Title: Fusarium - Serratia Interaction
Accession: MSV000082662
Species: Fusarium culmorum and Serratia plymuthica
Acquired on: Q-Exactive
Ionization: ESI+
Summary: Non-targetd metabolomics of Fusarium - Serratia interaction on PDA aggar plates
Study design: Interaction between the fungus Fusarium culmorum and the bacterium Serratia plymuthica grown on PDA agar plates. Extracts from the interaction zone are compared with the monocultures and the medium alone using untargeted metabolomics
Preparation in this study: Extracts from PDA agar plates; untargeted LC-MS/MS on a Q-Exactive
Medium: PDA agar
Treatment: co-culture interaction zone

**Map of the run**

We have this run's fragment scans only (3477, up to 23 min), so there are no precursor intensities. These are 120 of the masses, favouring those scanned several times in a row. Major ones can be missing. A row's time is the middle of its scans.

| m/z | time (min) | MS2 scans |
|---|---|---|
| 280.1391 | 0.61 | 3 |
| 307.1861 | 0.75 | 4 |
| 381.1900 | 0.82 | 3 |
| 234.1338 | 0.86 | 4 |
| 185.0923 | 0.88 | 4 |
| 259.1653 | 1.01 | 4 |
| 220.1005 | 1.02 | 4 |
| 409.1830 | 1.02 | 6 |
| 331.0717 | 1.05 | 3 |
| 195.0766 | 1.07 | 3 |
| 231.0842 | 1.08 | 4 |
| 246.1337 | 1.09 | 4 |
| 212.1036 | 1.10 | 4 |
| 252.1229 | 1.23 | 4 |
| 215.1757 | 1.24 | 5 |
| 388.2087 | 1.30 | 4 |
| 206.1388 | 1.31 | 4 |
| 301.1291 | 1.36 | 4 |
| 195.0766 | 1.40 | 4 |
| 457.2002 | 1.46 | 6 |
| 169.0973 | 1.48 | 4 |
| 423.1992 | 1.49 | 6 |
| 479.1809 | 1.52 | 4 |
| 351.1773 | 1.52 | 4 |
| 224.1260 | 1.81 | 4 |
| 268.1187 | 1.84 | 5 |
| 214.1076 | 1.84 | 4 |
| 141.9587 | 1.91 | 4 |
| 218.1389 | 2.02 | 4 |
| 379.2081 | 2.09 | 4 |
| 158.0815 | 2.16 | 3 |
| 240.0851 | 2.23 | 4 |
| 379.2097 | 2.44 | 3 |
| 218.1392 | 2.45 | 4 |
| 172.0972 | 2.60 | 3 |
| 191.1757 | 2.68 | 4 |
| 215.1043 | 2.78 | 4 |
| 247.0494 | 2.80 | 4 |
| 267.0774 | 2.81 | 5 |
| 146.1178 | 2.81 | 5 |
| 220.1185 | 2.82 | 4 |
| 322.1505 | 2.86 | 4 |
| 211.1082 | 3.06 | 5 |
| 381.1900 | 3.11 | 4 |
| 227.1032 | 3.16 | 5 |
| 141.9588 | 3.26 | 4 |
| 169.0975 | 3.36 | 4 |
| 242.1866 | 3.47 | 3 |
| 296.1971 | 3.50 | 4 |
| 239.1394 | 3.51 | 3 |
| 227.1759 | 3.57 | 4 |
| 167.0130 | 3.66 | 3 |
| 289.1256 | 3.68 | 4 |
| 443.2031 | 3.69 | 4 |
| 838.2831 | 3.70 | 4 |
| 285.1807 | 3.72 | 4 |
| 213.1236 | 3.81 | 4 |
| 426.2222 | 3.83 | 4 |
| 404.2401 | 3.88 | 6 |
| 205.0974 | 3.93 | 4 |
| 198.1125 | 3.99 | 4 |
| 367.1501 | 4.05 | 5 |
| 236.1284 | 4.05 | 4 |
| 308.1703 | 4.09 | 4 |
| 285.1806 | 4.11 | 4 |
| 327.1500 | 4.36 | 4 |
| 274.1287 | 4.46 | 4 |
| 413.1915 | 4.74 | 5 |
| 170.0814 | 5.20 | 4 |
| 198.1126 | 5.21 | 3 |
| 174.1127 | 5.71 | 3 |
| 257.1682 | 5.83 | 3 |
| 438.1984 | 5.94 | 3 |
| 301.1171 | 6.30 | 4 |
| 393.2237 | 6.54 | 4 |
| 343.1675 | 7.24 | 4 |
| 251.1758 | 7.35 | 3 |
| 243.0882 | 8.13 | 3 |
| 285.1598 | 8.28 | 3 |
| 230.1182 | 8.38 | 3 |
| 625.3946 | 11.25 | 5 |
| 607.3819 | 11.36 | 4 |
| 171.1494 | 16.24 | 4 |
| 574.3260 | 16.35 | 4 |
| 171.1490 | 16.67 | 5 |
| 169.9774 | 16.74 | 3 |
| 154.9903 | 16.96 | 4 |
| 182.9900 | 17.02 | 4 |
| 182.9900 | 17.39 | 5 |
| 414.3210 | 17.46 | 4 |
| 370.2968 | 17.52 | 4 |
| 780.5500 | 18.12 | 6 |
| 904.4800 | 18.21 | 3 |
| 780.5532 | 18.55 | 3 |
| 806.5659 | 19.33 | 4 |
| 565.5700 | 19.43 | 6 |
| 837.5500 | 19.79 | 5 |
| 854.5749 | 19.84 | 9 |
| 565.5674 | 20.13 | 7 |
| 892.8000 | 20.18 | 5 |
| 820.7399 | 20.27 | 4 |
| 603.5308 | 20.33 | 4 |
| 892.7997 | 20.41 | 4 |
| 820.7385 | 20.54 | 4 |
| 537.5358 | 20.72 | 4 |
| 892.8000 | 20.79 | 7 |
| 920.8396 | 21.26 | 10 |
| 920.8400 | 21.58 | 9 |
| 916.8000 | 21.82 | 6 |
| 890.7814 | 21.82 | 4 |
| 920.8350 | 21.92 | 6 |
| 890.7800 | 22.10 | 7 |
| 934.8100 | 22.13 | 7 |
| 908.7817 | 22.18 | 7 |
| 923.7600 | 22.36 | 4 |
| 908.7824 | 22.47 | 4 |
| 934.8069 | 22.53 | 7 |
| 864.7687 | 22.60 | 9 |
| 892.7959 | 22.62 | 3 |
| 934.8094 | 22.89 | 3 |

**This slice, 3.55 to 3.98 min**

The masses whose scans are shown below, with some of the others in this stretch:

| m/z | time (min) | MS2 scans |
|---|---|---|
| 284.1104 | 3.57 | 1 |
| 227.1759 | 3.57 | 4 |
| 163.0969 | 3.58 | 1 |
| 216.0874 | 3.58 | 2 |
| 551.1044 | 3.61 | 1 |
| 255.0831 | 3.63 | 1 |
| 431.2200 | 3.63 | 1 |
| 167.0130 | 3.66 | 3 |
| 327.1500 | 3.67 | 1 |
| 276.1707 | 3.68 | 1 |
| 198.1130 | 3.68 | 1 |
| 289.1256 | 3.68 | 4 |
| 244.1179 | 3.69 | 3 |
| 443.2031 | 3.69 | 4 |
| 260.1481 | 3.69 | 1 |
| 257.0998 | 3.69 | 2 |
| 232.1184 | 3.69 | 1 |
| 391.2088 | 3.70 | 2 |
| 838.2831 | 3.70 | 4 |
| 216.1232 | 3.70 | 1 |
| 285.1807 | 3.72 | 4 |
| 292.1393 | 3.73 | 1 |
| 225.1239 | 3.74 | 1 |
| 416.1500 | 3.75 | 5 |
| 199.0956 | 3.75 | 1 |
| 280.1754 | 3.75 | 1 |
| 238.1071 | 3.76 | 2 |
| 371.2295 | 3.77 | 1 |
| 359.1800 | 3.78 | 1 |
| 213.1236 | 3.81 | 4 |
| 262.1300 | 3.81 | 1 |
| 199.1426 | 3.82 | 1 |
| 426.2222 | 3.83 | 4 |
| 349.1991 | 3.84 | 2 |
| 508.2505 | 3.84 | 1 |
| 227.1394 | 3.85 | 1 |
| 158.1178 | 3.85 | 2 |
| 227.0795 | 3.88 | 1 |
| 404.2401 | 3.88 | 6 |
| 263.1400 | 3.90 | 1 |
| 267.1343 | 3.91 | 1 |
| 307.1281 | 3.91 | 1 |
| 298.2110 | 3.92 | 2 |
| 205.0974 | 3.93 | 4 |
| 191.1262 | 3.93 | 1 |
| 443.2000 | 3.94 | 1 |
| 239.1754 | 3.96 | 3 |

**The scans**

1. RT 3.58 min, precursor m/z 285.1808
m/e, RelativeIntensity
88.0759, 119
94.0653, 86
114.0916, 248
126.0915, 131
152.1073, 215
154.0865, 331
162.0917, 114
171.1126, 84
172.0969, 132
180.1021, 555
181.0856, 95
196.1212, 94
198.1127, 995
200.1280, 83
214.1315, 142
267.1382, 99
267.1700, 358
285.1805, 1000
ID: Likely formula C14H24N2O4 ([M+H]+, ion C14H25N2O4+). Confidence 0.85.
Fragment ions:
  285.1805 = precursor
  267.1700 = C14H23N2O3+ (loss of H2O)
  200.1280 = C10H18NO3+ (loss of C4H7NO)
  198.1127 = C10H16NO3+ (loss of C4H9NO)
  181.0856 = C10H13O3+ (loss of C4H12N2O)
  180.1021 = C10H14NO2+ (loss of C4H11NO2)
  172.0969 = C8H14NO3+ (loss of C6H11NO)
  171.1126 = C8H15N2O2+ (loss of C6H10O2)
  154.0865 = C8H12NO2+ (loss of C6H13NO2)
  152.1073 = C9H14NO+ (loss of C5H11NO3)
  126.0915 = C7H12NO+ (loss of C7H13NO3)
  114.0916 = C6H12NO+ (loss of C8H13NO3)
  94.0653 = C6H8N+ (loss of C8H17NO4)
  88.0759 = C4H10NO+ (loss of C10H15NO3)

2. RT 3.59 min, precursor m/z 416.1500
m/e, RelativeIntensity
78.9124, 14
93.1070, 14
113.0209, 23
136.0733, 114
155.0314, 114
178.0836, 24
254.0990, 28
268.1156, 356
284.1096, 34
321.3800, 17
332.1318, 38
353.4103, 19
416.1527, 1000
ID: Ranked ion formulas (unconfirmed): C20H27NNaO5S+ 0.16. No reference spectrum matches.

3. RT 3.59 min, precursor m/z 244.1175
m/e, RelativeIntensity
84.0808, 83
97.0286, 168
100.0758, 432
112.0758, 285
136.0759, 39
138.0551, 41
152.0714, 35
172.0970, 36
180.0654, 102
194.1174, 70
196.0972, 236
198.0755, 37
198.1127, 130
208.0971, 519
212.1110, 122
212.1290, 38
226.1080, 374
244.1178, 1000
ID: The ion is C11H18NO5+. Confidence 0.99.
Structure candidates for C11H19NO6 [M+H-H2O]+, most likely first:
  9% O=C1CCCCN1CC1(O)OC(CO)C(O)C1O (in silico)
  4% O=C1CCCCN1CC1(O)OCC(O)C(O)C1O (in silico)
  87% other
Fragment ions:
  244.1178 = precursor
  226.1080 = C11H16NO4+ (loss of H2O)
  208.0971 = C11H14NO3+ (loss of 2 H2O)
  198.1127 = C10H16NO3+ (loss of CH2O2)
  198.0755 = C9H12NO4+ (loss of C2H6O)
  196.0972 = C10H14NO3+ (loss of CH4O2)
  180.0654 = C9H10NO3+
  172.0970 = C8H14NO3+ (loss of C3H4O2)
  152.0714 = C8H10NO2+ (loss of C3H8O3)
  138.0551 = C7H8NO2+ (loss of C4H10O3)
  136.0759 = C8H10NO+ (loss of C3H8O4)
  112.0758 = C6H10NO+ (loss of C5H8O4)
  100.0758 = C5H10NO+ (loss of C6H8O4)
  97.0286 = C5H5O2+ (loss of C6H13NO3)
  84.0808 = C5H10N+ (loss of C6H8O5)

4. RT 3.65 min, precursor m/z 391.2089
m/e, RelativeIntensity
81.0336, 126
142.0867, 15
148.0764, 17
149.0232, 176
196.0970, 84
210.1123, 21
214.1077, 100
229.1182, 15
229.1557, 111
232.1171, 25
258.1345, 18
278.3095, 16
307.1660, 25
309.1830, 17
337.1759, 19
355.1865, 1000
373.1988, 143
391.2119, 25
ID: Likely formula C17H30N2O8 ([M+H]+, ion C17H31N2O8+). Confidence 0.95. Class: Carboxylic acids and derivatives.
Structure candidates for C17H30N2O8 [M+H]+, most likely first:
  11% CC(C)CC(NC(=O)C1CCCN1CC(=O)C(O)C(O)C(O)CO)C(=O)O (in silico)
  3% CCC(C)C(NC(=O)C1CCCN1CC(=O)C(O)C(O)C(O)CO)C(=O)O (in silico)
  86% other
Fragment ions:
  391.2119 = precursor
  373.1988 = C17H29N2O7+ (loss of H2O)
  355.1865 = C17H27N2O6+ (loss of 2 H2O)
  229.1557 = C11H21N2O3+ (loss of C6H10O5)
  214.1077 = C10H16NO4+ (loss of C7H15NO4)
  196.0970 = C10H14NO3+ (loss of C7H17NO5)
  149.0232 = C8H5O3+
  81.0336 = C5H5O+

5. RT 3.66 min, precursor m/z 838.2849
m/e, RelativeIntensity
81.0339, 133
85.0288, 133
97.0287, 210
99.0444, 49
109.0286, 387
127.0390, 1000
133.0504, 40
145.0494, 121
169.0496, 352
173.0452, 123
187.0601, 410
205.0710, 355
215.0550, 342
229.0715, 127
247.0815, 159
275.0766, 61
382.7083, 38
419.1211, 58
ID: Best ion formula, uncertain: C31H52NO25+. Confidence 0.81.
Fragment ions:
  275.0766 = C11H15O8+
  247.0815 = C10H15O7+
  229.0715 = C10H13O6+
  215.0550 = C9H11O6+
  205.0710 = C8H13O6+
  187.0601 = C8H11O5+
  173.0452 = C7H9O5+
  169.0496 = C8H9O4+
  145.0494 = C6H9O4+
  133.0504 = C5H9O4+
  127.0390 = C6H7O3+
  109.0286 = C6H5O2+
  99.0444 = C5H7O2+
  97.0287 = C5H5O2+
  85.0288 = C4H5O2+
  81.0339 = C5H5O+

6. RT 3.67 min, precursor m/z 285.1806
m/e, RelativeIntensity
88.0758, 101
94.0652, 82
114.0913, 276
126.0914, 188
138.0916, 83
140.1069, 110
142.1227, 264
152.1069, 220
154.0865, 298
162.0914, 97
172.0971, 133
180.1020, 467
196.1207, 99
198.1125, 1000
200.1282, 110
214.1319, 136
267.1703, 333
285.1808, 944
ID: Likely formula C14H24N2O4 ([M+H]+, ion C14H25N2O4+). Confidence 0.85.
Fragment ions:
  285.1808 = precursor
  267.1703 = C14H23N2O3+ (loss of H2O)
  200.1282 = C10H18NO3+ (loss of C4H7NO)
  198.1125 = C10H16NO3+ (loss of C4H9NO)
  180.1020 = C10H14NO2+ (loss of C4H11NO2)
  172.0971 = C8H14NO3+ (loss of C6H11NO)
  154.0865 = C8H12NO2+ (loss of C6H13NO2)
  152.1069 = C9H14NO+ (loss of C5H11NO3)
  142.1227 = C8H16NO+ (loss of C6H9NO3)
  140.1069 = C8H14NO+ (loss of C6H11NO3)
  138.0916 = C8H12NO+ (loss of C6H13NO3)
  126.0914 = C7H12NO+ (loss of C7H13NO3)
  114.0913 = C6H12NO+ (loss of C8H13NO3)
  94.0652 = C6H8N+ (loss of C8H17NO4)
  88.0758 = C4H10NO+ (loss of C10H15NO3)

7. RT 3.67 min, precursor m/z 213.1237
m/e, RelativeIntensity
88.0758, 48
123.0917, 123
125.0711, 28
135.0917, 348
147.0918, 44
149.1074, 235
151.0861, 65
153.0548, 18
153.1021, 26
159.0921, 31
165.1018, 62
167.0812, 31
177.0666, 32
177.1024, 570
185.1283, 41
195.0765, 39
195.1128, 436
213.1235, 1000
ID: The ion is C10H17N2O3+. Confidence 1.00. Class: Diazines.
Fragment ions:
  213.1235 = precursor
  195.1128 = C10H15N2O2+ (loss of H2O)
  185.1283 = C9H17N2O2+ (loss of CO)
  177.1024 = C10H13N2O+ (loss of 2 H2O)
  167.0812 = C8H11N2O2+ (loss of C2H6O)
  165.1018 = C9H13N2O+ (loss of CH4O2)
  159.0921 = C10H11N2+ (loss of 3 H2O)
  153.1021 = C8H13N2O+ (loss of C2H4O2)
  151.0861 = C8H11N2O+ (loss of C2H6O2)
  149.1074 = C9H13N2+ (loss of CH2O2 + H2O)
  147.0918 = C9H11N2+
  135.0917 = C8H11N2+ (loss of C2H6O3)
  125.0711 = C6H9N2O+ (loss of C4H8O2)
  123.0917 = C7H11N2+ (loss of C3H6O3)
  88.0758 = C4H10NO+ (loss of C6H7NO2)

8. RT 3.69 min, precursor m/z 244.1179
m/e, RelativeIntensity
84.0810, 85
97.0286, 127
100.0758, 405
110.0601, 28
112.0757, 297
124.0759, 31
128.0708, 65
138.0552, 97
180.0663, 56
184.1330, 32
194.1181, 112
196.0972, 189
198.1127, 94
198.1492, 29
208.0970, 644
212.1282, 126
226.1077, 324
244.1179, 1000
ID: The ion is C11H18NO5+. Confidence 0.99.
Structure candidates for C11H19NO6 [M+H-H2O]+, most likely first:
  9% O=C1CCCCN1CC1(O)OC(CO)C(O)C1O (in silico)
  4% O=C1CCCCN1CC1(O)OCC(O)C(O)C1O (in silico)
  87% other
Fragment ions:
  244.1179 = precursor
  226.1077 = C11H16NO4+ (loss of H2O)
  208.0970 = C11H14NO3+ (loss of 2 H2O)
  198.1127 = C10H16NO3+ (loss of CH2O2)
  196.0972 = C10H14NO3+ (loss of CH4O2)
  180.0663 = C9H10NO3+
  138.0552 = C7H8NO2+ (loss of C4H10O3)
  128.0708 = C6H10NO2+ (loss of C5H8O3)
  124.0759 = C7H10NO+ (loss of C4H8O4)
  112.0757 = C6H10NO+ (loss of C5H8O4)
  110.0601 = C6H8NO+ (loss of C5H10O4)
  100.0758 = C5H10NO+ (loss of C6H8O4)
  97.0286 = C5H5O2+ (loss of C6H13NO3)
  84.0810 = C5H10N+ (loss of C6H8O5)

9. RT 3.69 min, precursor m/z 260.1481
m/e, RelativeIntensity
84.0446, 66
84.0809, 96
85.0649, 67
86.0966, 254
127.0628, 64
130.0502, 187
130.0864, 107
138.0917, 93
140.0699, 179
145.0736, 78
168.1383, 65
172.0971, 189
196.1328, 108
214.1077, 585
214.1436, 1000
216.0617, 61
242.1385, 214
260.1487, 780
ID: Best ion formula, uncertain: C12H22NO5+. Confidence 0.59. Class: Carboxylic acids and derivatives.
Fragment ions:
  260.1487 = precursor
  242.1385 = C12H20NO4+ (loss of H2O)
  214.1436 = C11H20NO3+ (loss of CH2O2)
  214.1077 = C10H16NO4+ (loss of C2H6O)
  196.1328 = C11H18NO2+ (loss of CH2O2 + H2O)
  172.0971 = C8H14NO3+ (loss of C4H8O2)
  168.1383 = C10H18NO+ (loss of C2H4O4)
  140.0699 = C7H10NO2+ (loss of C5H12O3)
  138.0917 = C8H12NO+ (loss of C4H10O4)
  130.0864 = C6H12NO2+ (loss of C6H10O3)
  130.0502 = C5H8NO3+ (loss of C7H14O2)
  86.0966 = C5H12N+ (loss of C7H10O5)
  85.0649 = C5H9O+ (loss of C7H13NO4)
  84.0809 = C5H10N+ (loss of C7H12O5)
  84.0446 = C4H6NO+ (loss of C8H16O4)

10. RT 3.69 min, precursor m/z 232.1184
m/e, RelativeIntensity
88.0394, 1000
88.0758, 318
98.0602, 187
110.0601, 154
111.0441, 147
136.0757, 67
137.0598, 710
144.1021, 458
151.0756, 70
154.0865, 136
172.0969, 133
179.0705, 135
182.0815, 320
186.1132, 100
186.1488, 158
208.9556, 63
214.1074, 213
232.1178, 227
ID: The ion is C10H18NO5+. Confidence 0.96.
Fragment ions:
  232.1178 = precursor
  214.1074 = C10H16NO4+ (loss of H2O)
  186.1132 = C9H16NO3+ (loss of CH2O2)
  182.0815 = C9H12NO3+
  179.0705 = C10H11O3+ (loss of 2 H2O + NH3)
  172.0969 = C8H14NO3+ (loss of C2H4O2)
  154.0865 = C8H12NO2+ (loss of C2H6O3)
  151.0756 = C9H11O2+
  144.1021 = C7H14NO2+ (loss of C3H4O3)
  137.0598 = C8H9O2+
  136.0757 = C8H10NO+
  111.0441 = C6H7O2+ (loss of C4H11NO3)
  110.0601 = C6H8NO+ (loss of C4H10O4)
  98.0602 = C5H8NO+ (loss of C5H10O4)
  88.0758 = C4H10NO+ (loss of C6H8O4)
  88.0394 = C3H6NO2+ (loss of C7H12O3)

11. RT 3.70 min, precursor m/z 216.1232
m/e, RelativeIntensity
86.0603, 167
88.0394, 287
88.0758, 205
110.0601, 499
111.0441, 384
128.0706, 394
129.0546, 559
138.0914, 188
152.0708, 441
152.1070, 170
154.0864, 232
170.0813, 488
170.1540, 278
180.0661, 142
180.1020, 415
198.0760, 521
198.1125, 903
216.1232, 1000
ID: Likely formula C10H17NO4 ([M+H]+, ion C10H18NO4+). Confidence 0.91.
Fragment ions:
  216.1232 = precursor
  198.1125 = C10H16NO3+ (loss of H2O)
  180.1020 = C10H14NO2+ (loss of 2 H2O)
  170.0813 = C8H12NO3+ (loss of C2H6O)
  154.0864 = C8H12NO2+ (loss of C2H6O2)
  152.1070 = C9H14NO+ (loss of CH2O2 + H2O)
  152.0708 = C8H10NO2+
  138.0914 = C8H12NO+ (loss of C2H6O3)
  129.0546 = C6H9O3+ (loss of C4H9NO)
  128.0706 = C6H10NO2+ (loss of C4H8O2)
  111.0441 = C6H7O2+ (loss of C4H11NO2)
  110.0601 = C6H8NO+ (loss of C4H10O3)
  88.0758 = C4H10NO+ (loss of C6H8O3)
  88.0394 = C3H6NO2+ (loss of C7H12O2)
  86.0603 = C4H8NO+ (loss of C6H10O3)

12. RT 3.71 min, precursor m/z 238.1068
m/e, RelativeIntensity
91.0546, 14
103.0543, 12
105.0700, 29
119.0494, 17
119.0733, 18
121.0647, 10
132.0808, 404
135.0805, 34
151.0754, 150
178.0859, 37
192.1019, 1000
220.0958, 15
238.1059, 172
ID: Likely formula C12H15NO4 ([M+H]+, ion C12H16NO4+). Confidence 0.98. Class: Carboxylic acids and derivatives.
Structure candidates for C12H15NO4 [M+H]+, most likely first:
  20% 2-(2-carboxyethylamino)-3-phenylpropanoic acid, O=C(O)CCNC(Cc1ccccc1)C(=O)O (in silico)
  3% 2-(2-phenylethylamino)butanedioic acid, O=C(O)CC(NCCc1ccccc1)C(=O)O
  77% other
Fragment ions:
  238.1059 = precursor
  192.1019 = C11H14NO2+ (loss of CH2O2)
  151.0754 = C9H11O2+ (loss of C3H5NO2)
  132.0808 = C9H10N+ (loss of C3H6O4)

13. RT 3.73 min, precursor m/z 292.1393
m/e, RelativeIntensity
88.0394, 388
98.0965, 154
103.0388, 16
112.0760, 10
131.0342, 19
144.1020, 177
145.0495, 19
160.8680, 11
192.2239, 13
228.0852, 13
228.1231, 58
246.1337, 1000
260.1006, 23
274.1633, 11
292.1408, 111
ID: Likely formula C12H21NO7 ([M+H]+, ion C12H22NO7+). Confidence 0.95.
Fragment ions:
  292.1408 = precursor
  246.1337 = C11H20NO5+ (loss of CH2O2)
  228.1231 = C11H18NO4+ (loss of CH2O2 + H2O)
  144.1020 = C7H14NO2+ (loss of C5H8O5)
  98.0965 = C6H12N+ (loss of C6H10O7)
  88.0394 = C3H6NO2+

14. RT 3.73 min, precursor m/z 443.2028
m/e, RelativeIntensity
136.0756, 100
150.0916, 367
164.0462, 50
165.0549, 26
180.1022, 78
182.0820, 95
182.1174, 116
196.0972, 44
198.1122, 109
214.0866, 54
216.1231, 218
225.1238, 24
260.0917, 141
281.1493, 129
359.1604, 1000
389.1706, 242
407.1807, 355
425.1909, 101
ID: Likely formula C20H30N2O9 ([M+H]+, ion C20H31N2O9+). Confidence 0.84. Class: Carboxylic acids and derivatives.
Structure candidates for C20H30N2O9 [M+H]+, most likely first:
  10% CC(C)C(NCC1(O)OCC(O)C(O)C1O)C(=O)NC(Cc1ccc(O)cc1)C(=O)O
  6% CC(C)C(NCC(=O)C(O)C(O)C(O)CO)C(=O)NC(Cc1ccc(O)cc1)C(=O)O (in silico)
  84% other
Fragment ions:
  425.1909 = C20H29N2O8+ (loss of H2O)
  407.1807 = C20H27N2O7+ (loss of 2 H2O)
  389.1706 = C20H25N2O6+ (loss of 3 H2O)
  359.1604 = C19H23N2O5+
  281.1493 = C14H21N2O4+ (loss of C6H10O5)
  216.1231 = C10H18NO4+
  214.0866 = C13H12NO2+
  198.1122 = C10H16NO3+
  196.0972 = C10H14NO3+
  182.1174 = C10H16NO2+
  182.0820 = C9H12NO3+
  180.1022 = C10H14NO2+
  150.0916 = C9H12NO+
  136.0756 = C8H10NO+

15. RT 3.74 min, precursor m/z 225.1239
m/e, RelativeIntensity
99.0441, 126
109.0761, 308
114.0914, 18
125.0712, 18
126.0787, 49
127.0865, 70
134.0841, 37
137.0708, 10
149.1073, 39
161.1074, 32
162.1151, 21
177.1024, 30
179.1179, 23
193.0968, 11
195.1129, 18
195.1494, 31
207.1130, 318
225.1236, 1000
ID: Likely formula C11H16N2O3 ([M+H]+, ion C11H17N2O3+). Confidence 0.78.
Fragment ions:
  225.1236 = precursor
  207.1130 = C11H15N2O2+ (loss of H2O)
  195.1129 = C10H15N2O2+ (loss of CH2O)
  179.1179 = C10H15N2O+ (loss of CH2O2)
  177.1024 = C10H13N2O+ (loss of CH4O2)
  161.1074 = C10H13N2+ (loss of CH2O2 + H2O)
  149.1073 = C9H13N2+ (loss of C2H4O3)
  134.0841 = C8H10N2+•
  127.0865 = C6H11N2O+ (loss of C5H6O2)
  125.0712 = C6H9N2O+ (loss of C5H8O2)
  114.0914 = C6H12NO+ (loss of C5H5NO2)
  109.0761 = C6H9N2+ (loss of C5H8O3)
  99.0441 = C5H7O2+ (loss of C6H10N2O)

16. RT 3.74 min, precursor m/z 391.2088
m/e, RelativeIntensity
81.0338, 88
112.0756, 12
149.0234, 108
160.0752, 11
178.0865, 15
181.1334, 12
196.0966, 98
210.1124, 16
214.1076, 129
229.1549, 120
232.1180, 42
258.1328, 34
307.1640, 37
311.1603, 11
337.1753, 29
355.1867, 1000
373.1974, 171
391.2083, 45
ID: Likely formula C17H30N2O8 ([M+H]+, ion C17H31N2O8+). Confidence 0.97. Class: Carboxylic acids and derivatives.
Structure candidates for C17H30N2O8 [M+H]+, most likely first:
  11% CC(C)CC(NC(=O)C1CCCN1CC(=O)C(O)C(O)C(O)CO)C(=O)O (in silico)
  3% CCC(C)C(NC(=O)C1CCCN1CC(=O)C(O)C(O)C(O)CO)C(=O)O (in silico)
  86% other
Fragment ions:
  391.2083 = precursor
  373.1974 = C17H29N2O7+ (loss of H2O)
  355.1867 = C17H27N2O6+ (loss of 2 H2O)
  232.1180 = C10H18NO5+ (loss of C7H13NO3)
  229.1549 = C11H21N2O3+ (loss of C6H10O5)
  214.1076 = C10H16NO4+ (loss of C7H15NO4)
  196.0966 = C10H14NO3+ (loss of C7H17NO5)
  149.0234 = C8H5O3+
  81.0338 = C5H5O+

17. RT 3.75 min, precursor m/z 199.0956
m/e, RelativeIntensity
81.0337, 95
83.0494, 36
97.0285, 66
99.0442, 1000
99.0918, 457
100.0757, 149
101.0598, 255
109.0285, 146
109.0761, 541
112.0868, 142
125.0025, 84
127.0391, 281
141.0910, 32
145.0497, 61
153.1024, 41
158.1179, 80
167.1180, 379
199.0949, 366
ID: The ion is C10H15O4+. A better scan would help confirm this. Confidence 0.96.
Fragment ions:
  199.0949 = precursor
  145.0497 = C6H9O4+ (loss of C4H6)
  127.0391 = C6H7O3+ (loss of C4H8O)
  109.0285 = C6H5O2+ (loss of C4H10O2)
  101.0598 = C5H9O2+ (loss of C5H6O2)
  99.0442 = C5H7O2+ (loss of C5H8O2)
  97.0285 = C5H5O2+ (loss of C5H10O2)
  81.0337 = C5H5O+ (loss of C5H10O3)

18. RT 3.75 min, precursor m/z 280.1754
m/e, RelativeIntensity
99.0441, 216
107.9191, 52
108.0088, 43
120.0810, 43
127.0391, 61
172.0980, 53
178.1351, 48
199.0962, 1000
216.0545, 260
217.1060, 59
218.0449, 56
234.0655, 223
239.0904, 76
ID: Ranked ion formulas (unconfirmed): C12H26NO6+ 0.37. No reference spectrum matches.

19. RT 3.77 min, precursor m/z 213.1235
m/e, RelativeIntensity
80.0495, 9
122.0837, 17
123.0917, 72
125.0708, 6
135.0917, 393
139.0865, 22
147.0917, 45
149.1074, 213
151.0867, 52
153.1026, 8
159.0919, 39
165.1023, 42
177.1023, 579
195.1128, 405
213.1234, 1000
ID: The ion is C10H17N2O3+. Confidence 1.00. Class: Diazines.
Fragment ions:
  213.1234 = precursor
  195.1128 = C10H15N2O2+ (loss of H2O)
  177.1023 = C10H13N2O+ (loss of 2 H2O)
  165.1023 = C9H13N2O+ (loss of CH4O2)
  159.0919 = C10H11N2+ (loss of 3 H2O)
  151.0867 = C8H11N2O+ (loss of C2H6O2)
  149.1074 = C9H13N2+ (loss of CH2O2 + H2O)
  147.0917 = C9H11N2+
  135.0917 = C8H11N2+ (loss of C2H6O3)
  123.0917 = C7H11N2+ (loss of C3H6O3)

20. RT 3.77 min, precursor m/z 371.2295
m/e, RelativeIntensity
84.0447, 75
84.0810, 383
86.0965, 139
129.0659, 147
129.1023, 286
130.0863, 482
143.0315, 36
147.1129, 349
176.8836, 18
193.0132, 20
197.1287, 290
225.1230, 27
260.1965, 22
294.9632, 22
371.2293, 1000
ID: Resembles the [M+H]+ spectrum of PyroGlu-Pro-Lys (NCCCCC(NC(=O)C1CCCN1C(=O)C1CCC(=O)N1)C(=O)O, m/z 355.1976); the precursor differs by +CH4. So [M+H]+ of C17H30N4O5. The scaffold is a hypothesis.
Fragment ions:
  371.2293 = precursor
  260.1965 = C12H26N3O3+ (loss of C5H5NO2)
  225.1230 = C11H17N2O3+ (loss of C6H14N2O2)
  197.1287 = C10H17N2O2+ (loss of C7H14N2O3)
  147.1129 = C6H15N2O2+
  130.0863 = C6H12NO2+
  129.1023 = C6H13N2O+
  86.0965 = C5H12N+
  84.0810 = C5H10N+
  84.0447 = C4H6NO+

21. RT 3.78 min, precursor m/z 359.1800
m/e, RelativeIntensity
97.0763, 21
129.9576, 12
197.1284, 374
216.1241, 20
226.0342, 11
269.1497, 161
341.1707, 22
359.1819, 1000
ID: Best ion formula, uncertain: C16H27N2O7+. Another ion of the same compound would help confirm this. Confidence 0.64.
Fragment ions:
  359.1819 = precursor
  341.1707 = C16H25N2O6+ (loss of H2O)
  269.1497 = C13H21N2O4+ (loss of C3H6O3)
  216.1241 = C10H18NO4+ (loss of C6H9NO3)
  197.1284 = C10H17N2O2+ (loss of C6H10O5)
  97.0763 = C5H9N2+

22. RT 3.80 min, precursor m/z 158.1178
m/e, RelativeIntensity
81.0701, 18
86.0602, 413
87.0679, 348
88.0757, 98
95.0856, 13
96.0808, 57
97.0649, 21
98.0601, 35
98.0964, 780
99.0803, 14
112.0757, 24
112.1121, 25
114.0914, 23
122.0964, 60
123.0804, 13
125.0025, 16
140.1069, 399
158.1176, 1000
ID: Likely formula C8H15NO2 ([M+H]+, ion C8H16NO2+). Confidence 0.86.
Fragment ions:
  158.1176 = precursor
  140.1069 = C8H14NO+ (loss of H2O)
  122.0964 = C8H12N+ (loss of 2 H2O)
  98.0964 = C6H12N+ (loss of C2H4O2)
  98.0601 = C5H8NO+ (loss of C3H8O)
  96.0808 = C6H10N+ (loss of C2H6O2)
  88.0757 = C4H10NO+ (loss of C4H6O)
  86.0602 = C4H8NO+ (loss of C4H8O)

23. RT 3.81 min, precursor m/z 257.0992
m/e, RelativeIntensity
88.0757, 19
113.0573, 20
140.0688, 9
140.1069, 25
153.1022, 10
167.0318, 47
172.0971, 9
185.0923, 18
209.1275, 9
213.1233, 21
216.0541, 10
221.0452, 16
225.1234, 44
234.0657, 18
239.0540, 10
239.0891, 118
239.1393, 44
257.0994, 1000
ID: Best ion formula, uncertain: C10H18NaO6+. A better scan would help confirm this.

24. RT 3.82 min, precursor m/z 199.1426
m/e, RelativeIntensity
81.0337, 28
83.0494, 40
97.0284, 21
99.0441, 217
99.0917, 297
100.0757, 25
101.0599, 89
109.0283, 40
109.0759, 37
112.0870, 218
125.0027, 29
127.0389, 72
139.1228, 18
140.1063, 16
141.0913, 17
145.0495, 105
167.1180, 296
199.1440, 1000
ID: Low-mass fragments fit 141.0913 C8H13O2+, 139.1228 C8H15N2+, 109.0759 C6H9N2+, 101.0599 C5H9O2+, 99.0917 C5H11N2+, 83.0494 C5H7O+, 81.0337 C5H5O+. No confident formula. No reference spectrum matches.

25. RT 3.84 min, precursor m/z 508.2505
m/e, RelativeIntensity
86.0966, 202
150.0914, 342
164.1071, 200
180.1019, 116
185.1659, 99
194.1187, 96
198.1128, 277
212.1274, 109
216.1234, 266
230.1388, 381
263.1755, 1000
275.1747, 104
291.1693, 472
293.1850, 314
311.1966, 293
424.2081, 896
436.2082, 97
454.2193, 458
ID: Likely formula C21H37N3O11 ([M+H]+, ion C21H38N3O11+). Confidence 0.88.
Fragment ions:
  454.2193 = C21H32N3O8+ (loss of 3 H2O)
  436.2082 = C21H30N3O7+
  424.2081 = C20H30N3O7+
  311.1966 = C16H27N2O4+ (loss of C5H11NO7)
  293.1850 = C16H25N2O3+
  275.1747 = C16H23N2O2+
  263.1755 = C15H23N2O2+
  230.1388 = C11H20NO4+
  216.1234 = C10H18NO4+
  212.1274 = C11H18NO3+
  198.1128 = C10H16NO3+
  194.1187 = C11H16NO2+
  185.1659 = C10H21N2O+
  180.1019 = C10H14NO2+
  164.1071 = C10H14NO+
  150.0914 = C9H12NO+
  86.0966 = C5H12N+

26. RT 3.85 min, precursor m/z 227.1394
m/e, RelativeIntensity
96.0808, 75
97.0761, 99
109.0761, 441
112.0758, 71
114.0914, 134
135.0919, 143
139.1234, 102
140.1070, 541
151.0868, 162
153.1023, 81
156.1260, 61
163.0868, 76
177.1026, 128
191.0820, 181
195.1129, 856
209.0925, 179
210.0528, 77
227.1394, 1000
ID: Likely formula C11H18N2O3 ([M+H]+, ion C11H19N2O3+). Confidence 0.81.
Structure candidates for C11H18N2O3 [M+H]+, most likely first:
  8% O=c1n(CCO)c2c(n1CCO)CCCC2
  4% COC(=O)CC1NC2CCCCC2NC1=O
  88% other
Fragment ions:
  227.1394 = precursor
  195.1129 = C10H15N2O2+ (loss of CH4O)
  177.1026 = C10H13N2O+
  163.0868 = C9H11N2O+
  153.1023 = C8H13N2O+ (loss of C3H6O2)
  151.0868 = C8H11N2O+ (loss of C3H8O2)
  140.1070 = C8H14NO+ (loss of C3H5NO2)
  139.1234 = C8H15N2+ (loss of C3H4O3)
  135.0919 = C8H11N2+ (loss of C3H8O3)
  114.0914 = C6H12NO+ (loss of C5H7NO2)
  112.0758 = C6H10NO+ (loss of C5H9NO2)
  109.0761 = C6H9N2+ (loss of C5H10O3)
  97.0761 = C5H9N2+ (loss of C6H10O3)
  96.0808 = C6H10N+ (loss of C5H9NO3)

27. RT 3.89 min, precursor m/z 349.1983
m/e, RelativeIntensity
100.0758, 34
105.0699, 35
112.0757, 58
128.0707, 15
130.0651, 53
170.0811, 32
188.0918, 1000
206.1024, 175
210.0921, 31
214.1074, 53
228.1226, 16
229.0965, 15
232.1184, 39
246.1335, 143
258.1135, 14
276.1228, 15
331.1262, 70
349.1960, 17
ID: Low-mass fragments fit 130.0651 C9H8N+. Ranked ion formulas (unconfirmed): C15H29N2O7+ 0.12. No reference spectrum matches.

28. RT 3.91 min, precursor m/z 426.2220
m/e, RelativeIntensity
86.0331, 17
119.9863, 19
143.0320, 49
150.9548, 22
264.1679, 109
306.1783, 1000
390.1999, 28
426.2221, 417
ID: Likely formula C18H33N3O7 ([M+Na]+, ion C18H33N3NaO7+). Confidence 0.83. Class: Carboxylic acids and derivatives. Another ion of the same compound would help confirm this.
Fragment ions:
  426.2221 = precursor
  306.1783 = C14H25N3NaO3+ (loss of C4H8O4)
  264.1679 = C12H23N3NaO2+ (loss of C6H10O5)
  143.0320 = C4H8NaO4+

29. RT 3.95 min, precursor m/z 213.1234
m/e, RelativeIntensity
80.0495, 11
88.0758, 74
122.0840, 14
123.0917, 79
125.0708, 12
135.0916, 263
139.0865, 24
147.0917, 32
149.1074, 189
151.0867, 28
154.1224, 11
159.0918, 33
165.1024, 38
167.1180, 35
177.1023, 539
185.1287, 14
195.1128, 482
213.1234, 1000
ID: Likely formula C10H16N2O3 ([M+H]+, ion C10H17N2O3+). Confidence 0.99. Class: Diazines.
Structure candidates for C10H16N2O3 [M+H]+, most likely first:
  8% Cc1cnc(C)c(CC(O)C(O)CO)n1 (in silico)
  7% 4-(5,6-dimethylpyrazin-2-yl)butane-1,2,3-triol, Cc1ncc(CC(O)C(O)CO)nc1C
  4% Cc1cnc(CC(O)C(O)CO)c(C)n1 (in silico)
  81% other
Fragment ions:
  213.1234 = precursor
  195.1128 = C10H15N2O2+ (loss of H2O)
  177.1023 = C10H13N2O+ (loss of 2 H2O)
  167.1180 = C9H15N2O+ (loss of CH2O2)
  165.1024 = C9H13N2O+ (loss of CH4O2)
  159.0918 = C10H11N2+ (loss of 3 H2O)
  151.0867 = C8H11N2O+ (loss of C2H6O2)
  149.1074 = C9H13N2+ (loss of CH2O2 + H2O)
  147.0917 = C9H11N2+
  139.0865 = C7H11N2O+ (loss of C3H6O2)
  135.0916 = C8H11N2+ (loss of C2H6O3)
  123.0917 = C7H11N2+ (loss of C3H6O3)
  88.0758 = C4H10NO+ (loss of C6H7NO2)

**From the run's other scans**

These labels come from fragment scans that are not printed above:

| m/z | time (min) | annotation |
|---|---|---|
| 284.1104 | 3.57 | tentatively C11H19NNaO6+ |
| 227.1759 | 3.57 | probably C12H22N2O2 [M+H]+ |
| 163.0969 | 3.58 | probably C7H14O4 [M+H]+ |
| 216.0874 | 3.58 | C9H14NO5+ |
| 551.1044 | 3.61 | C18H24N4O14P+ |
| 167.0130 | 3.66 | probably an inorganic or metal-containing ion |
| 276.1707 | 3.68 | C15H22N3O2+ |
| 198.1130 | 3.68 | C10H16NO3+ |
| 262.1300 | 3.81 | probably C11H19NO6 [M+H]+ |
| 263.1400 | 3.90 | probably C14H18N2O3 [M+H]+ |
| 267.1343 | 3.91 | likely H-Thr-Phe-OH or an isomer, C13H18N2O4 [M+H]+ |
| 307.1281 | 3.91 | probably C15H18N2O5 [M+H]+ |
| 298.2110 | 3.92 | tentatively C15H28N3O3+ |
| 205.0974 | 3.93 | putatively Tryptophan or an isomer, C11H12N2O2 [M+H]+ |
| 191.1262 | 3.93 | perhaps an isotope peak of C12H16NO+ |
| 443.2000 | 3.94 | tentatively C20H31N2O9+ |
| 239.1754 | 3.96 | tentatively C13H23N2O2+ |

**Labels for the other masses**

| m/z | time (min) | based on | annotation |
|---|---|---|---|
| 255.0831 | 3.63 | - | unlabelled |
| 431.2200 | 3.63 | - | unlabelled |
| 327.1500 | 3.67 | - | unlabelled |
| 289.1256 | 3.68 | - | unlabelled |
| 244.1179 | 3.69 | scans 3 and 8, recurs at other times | C11H18NO5+ (perhaps background, or a peak's tail) |
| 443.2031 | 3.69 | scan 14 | probably C20H30N2O9 [M+H]+ |
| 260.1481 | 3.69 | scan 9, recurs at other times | tentatively C12H22NO5+ (perhaps background, or a peak's tail) |
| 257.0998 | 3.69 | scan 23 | tentatively C10H18NaO6+ |
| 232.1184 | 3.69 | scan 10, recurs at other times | C10H18NO5+ (perhaps background, or a peak's tail) |
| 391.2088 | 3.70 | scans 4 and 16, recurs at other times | probably C17H30N2O8 [M+H]+ (perhaps background, or a peak's tail) |
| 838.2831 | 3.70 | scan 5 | tentatively C31H52NO25+ |
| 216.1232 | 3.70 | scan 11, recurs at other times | probably C10H17NO4 [M+H]+ (perhaps background, or a peak's tail) |
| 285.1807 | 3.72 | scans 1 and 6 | probably C14H24N2O4 [M+H]+ |
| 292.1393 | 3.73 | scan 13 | probably C12H21NO7 [M+H]+ |
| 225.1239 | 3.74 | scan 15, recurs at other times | probably C11H16N2O3 [M+H]+ (perhaps background, or a peak's tail) |
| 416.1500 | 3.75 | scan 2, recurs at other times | unlabelled (perhaps background, or a peak's tail) |
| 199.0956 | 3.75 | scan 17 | probably C10H15O4+ |
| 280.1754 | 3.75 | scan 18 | unlabelled |
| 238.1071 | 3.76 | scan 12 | probably C12H15NO4 [M+H]+ |
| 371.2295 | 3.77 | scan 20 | probably C17H30N4O5 [M+H]+ |
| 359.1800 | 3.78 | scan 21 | tentatively C16H27N2O7+ |
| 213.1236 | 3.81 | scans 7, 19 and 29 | probably C10H16N2O3 [M+H]+ |
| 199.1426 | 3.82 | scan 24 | unlabelled |
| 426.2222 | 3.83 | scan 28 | probably C18H33N3O7 [M+Na]+ |
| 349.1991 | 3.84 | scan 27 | unlabelled |
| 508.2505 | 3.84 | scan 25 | probably C21H37N3O11 [M+H]+ |
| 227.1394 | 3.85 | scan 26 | probably C11H18N2O3 [M+H]+ |
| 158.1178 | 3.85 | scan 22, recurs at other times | probably C8H15NO2 [M+H]+ (perhaps background, or a peak's tail) |
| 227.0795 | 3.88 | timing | probably [M+Na]+ of the molecule that gives 205.0974 (putatively Tryptophan or an isomer) |
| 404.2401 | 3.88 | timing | probably [M+H]+ of the molecule that gives 426.2222 (C18H33N3O7) |

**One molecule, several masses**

- At 3.83 min, 2 masses probably come from one molecule, C18H33N3O7: 426.2222 [M+Na]+ and 404.2401 [M+H]+.
- At 3.93 min, 2 masses probably come from one molecule, putatively Tryptophan or an isomer (C11H12N2O2): 205.0974 [M+H]+ and 227.0795 [M+Na]+.